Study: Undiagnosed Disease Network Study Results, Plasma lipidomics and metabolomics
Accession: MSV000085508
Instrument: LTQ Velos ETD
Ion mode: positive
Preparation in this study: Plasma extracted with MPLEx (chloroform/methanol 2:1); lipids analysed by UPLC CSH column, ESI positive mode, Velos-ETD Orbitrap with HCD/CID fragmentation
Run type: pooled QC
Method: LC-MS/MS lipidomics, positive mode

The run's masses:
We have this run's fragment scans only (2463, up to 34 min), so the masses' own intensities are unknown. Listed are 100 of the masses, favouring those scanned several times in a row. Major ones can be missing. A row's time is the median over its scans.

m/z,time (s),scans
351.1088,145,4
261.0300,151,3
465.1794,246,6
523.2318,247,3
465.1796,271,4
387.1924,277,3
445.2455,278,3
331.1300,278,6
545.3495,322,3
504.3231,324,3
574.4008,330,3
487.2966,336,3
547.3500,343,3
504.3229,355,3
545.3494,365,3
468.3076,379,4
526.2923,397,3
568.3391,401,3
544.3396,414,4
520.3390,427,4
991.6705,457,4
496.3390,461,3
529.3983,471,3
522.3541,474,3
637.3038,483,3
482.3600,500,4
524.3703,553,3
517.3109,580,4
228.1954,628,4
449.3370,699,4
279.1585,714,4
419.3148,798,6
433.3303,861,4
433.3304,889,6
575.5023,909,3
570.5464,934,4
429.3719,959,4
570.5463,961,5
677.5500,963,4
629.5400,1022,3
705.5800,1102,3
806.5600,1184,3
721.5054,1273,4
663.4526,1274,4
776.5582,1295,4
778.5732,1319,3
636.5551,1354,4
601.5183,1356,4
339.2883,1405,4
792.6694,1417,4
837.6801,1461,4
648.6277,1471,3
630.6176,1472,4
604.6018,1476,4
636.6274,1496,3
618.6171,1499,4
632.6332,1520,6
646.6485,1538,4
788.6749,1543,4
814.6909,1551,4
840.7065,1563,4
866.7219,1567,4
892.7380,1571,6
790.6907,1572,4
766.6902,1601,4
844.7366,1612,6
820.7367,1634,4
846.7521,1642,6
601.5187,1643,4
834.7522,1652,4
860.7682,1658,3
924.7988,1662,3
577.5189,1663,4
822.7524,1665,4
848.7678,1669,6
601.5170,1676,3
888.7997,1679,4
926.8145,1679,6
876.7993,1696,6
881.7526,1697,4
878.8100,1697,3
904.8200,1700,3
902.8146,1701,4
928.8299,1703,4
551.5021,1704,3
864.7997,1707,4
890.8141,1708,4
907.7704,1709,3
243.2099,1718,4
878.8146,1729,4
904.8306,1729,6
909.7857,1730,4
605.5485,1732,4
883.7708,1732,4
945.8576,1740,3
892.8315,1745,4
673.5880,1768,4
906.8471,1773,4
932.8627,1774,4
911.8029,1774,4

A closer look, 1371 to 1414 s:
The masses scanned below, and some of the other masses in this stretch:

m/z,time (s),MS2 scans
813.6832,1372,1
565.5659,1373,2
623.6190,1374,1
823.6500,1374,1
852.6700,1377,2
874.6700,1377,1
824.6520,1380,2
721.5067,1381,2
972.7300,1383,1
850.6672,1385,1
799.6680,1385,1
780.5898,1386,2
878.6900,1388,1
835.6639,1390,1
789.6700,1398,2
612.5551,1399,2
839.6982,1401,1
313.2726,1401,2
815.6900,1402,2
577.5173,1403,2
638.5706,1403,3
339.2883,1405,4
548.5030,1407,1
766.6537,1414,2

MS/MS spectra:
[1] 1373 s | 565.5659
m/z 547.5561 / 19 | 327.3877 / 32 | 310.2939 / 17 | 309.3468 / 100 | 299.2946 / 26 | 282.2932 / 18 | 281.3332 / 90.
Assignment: Ion formula C36H73N2O2+; adduct and structure open. A better scan would help confirm this. Much of the strong signal is not assigned to this ion.

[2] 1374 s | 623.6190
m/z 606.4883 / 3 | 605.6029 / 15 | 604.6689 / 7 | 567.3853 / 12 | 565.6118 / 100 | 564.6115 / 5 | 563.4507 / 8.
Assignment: Reads as inorganic or metal-containing ion. A better scan would help confirm this. Estimated probability 0.78.

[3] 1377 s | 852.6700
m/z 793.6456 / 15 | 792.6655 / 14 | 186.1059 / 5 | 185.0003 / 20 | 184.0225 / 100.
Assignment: Tentative composition C50H93NO7P+. The selected precursor is its M+2 isotope peak.

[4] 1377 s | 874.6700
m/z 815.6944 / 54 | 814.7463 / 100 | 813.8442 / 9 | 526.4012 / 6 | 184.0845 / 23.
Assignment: Tentative composition C52H93NO7P+. A better scan would help confirm this.

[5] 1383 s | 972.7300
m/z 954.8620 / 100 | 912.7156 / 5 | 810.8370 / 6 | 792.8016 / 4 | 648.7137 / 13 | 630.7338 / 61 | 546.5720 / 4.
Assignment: Tentative composition C54H102NO13+. A better scan would help confirm this.

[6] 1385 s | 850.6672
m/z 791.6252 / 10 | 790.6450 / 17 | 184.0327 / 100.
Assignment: Ion formula C50H93NO7P+; adduct and structure open. A better scan would help confirm this.

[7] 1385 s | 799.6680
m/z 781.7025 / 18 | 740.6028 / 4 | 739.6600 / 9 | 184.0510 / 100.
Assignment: Likely formula C46H91N2O6P ([M+H]+, ion C46H92N2O6P+). A better scan would help confirm this. Estimated probability 0.74.
Fragment ions: 184.0510 = C12H8O2+•

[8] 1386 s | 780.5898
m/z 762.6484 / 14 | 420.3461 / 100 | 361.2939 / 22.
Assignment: Tentative composition C45H83NO7P+. A better scan would help confirm this. Estimated probability 0.69.
Fragment ions: 420.3461 = C26H46NO3+

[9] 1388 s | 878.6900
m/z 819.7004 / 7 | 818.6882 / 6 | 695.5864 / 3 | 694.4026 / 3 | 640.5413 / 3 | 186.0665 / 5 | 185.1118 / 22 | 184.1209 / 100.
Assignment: Tentative composition C52H95NO7P+. The selected precursor is its M+2 isotope peak.

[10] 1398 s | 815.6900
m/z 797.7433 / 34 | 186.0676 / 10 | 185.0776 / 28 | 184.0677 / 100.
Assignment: Tentative composition C47H94N2O6P+. The selected precursor is its M+2 isotope peak.

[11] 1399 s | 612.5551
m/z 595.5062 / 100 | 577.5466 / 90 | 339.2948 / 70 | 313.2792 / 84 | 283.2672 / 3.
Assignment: Tentative composition C37H74NO5+. A better scan would help confirm this.

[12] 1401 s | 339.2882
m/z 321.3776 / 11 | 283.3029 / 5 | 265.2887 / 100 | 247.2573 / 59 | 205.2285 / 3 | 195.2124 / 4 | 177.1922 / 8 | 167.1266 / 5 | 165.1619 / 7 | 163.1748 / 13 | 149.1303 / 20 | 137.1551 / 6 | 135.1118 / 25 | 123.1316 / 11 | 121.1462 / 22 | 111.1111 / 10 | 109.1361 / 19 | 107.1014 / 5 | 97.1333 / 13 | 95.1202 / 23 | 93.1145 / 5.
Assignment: Ion formula C21H39O3+; adduct and structure open. A better scan would help confirm this.

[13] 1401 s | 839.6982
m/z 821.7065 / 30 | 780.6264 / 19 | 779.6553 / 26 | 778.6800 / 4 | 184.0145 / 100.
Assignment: Probably SM 44:3;O2, C49H95N2O6P, as [M+H]+. A better scan would help confirm this. Estimated probability 0.74.
Fragment ions: 780.6264 = C46H87NO6P+ loss of C3H9N | 779.6553 = C47H90NO5P+•

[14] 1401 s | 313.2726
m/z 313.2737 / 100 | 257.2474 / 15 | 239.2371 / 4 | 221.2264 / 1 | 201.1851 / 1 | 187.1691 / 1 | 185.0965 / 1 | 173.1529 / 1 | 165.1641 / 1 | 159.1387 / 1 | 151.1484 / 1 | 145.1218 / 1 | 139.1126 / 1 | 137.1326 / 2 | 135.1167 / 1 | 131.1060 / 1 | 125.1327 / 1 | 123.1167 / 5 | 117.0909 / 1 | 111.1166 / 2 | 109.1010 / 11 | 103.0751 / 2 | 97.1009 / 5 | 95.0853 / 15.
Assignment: Probably MG 16:0, C19H38O4, as [M+H-H2O]+. Estimated probability 0.74.
Fragment ions: 313.2737 = precursor | 257.2474 = C16H33O2+ loss of C3H4O | 239.2371 = C16H31O+ loss of C3H6O2 | 221.2264 = C16H29+ loss of C3H8O3 | 201.1851 = C12H25O2+ | 187.1691 = C11H23O2+ | 173.1529 = C10H21O2+ | 151.1484 = C11H19+ | 145.1218 = C8H17O2+ | 137.1326 = C10H17+ | 125.1327 = C9H17+ | 123.1167 = C9H15+ | 117.0909 = C6H13O2+ | 111.1166 = C8H15+ | 109.1010 = C8H13+ | 103.0751 = C5H11O2+ | 97.1009 = C7H13+ | 95.0853 = C7H11+

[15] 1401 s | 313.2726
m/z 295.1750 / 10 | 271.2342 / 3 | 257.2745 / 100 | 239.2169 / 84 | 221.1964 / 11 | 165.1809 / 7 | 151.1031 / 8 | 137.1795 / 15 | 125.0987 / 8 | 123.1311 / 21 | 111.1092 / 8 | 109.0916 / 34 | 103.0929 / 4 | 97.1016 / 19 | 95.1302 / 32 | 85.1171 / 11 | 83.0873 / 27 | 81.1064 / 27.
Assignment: Ion formula C19H37O3+; adduct and structure open. A better scan would help confirm this.

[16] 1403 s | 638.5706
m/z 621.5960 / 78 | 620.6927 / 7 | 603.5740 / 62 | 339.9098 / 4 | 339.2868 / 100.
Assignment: Ion formula C39H76NO5+; adduct and structure open. A better scan would help confirm this. Much of the strong signal is not assigned to this ion.

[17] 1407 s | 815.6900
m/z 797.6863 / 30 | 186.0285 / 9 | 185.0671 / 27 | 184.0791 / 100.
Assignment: Tentative composition C47H94N2O6P+. The selected precursor is its M+2 isotope peak.

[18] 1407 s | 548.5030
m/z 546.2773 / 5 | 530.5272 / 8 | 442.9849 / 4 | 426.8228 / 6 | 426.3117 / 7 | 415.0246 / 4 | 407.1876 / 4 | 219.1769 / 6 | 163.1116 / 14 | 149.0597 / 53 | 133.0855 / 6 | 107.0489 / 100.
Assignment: [M+NH4]+ of C35H62O3; probably Irganox 1076, CCCCCCCCCCCCCCCCCCOC(=O)CCc1cc(C(C)(C)C)c(O)c(C(C)(C)C)c1 or a near isomer. Estimated probability 0.77. Likely class: Fatty Acyls.
Fragment ions: 163.1116 = C11H15O+ | 149.0597 = C9H9O2+ | 107.0489 = C7H7O+

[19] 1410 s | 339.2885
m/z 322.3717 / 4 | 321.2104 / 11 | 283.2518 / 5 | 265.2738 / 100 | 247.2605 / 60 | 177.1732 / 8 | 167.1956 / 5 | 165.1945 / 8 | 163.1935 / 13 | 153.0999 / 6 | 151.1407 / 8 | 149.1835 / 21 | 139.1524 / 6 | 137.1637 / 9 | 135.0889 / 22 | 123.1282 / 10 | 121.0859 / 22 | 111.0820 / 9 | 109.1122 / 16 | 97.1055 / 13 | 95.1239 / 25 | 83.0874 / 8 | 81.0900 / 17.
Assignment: Tentative composition C21H39O3+. A better scan would help confirm this.

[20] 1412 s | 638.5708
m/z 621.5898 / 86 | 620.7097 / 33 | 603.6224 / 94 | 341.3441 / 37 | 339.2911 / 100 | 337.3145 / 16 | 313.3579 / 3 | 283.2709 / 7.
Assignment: Ion formula C39H76NO5+; adduct and structure open. Much of the strong signal is not assigned to this ion.

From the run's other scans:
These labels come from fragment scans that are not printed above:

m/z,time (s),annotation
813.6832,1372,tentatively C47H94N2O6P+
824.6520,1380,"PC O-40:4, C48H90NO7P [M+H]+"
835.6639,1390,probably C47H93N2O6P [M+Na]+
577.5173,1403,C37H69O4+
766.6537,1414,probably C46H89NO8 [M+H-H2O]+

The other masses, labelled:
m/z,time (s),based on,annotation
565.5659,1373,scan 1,probably C36H73N2O2+ (the spectrum may be mixed)
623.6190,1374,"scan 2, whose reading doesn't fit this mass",unlabelled
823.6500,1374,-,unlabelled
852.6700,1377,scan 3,perhaps an isotope peak of C50H93NO7P+
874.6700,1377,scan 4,tentatively C52H93NO7P+
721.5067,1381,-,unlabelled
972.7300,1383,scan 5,tentatively C54H102NO13+
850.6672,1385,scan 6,probably C50H93NO7P+
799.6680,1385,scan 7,probably C46H91N2O6P [M+H]+
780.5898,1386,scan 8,tentatively C45H83NO7P+
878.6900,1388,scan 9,perhaps an isotope peak of C52H95NO7P+
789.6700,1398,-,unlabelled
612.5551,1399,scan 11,tentatively C37H74NO5+
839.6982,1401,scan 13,"likely SM 44:3;O2, C49H95N2O6P [M+H]+"
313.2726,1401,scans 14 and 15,"likely MG 16:0, C19H38O4 [M+H-H2O]+"
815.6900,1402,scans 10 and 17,perhaps an isotope peak of C47H94N2O6P+
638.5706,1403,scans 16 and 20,probably C39H76NO5+ (the spectrum may be mixed)
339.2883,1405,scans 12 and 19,probably C21H39O3+
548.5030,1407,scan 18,"likely Irganox 1076 or an isomer, C35H62O3 [M+NH4]+, usually a lab contaminant"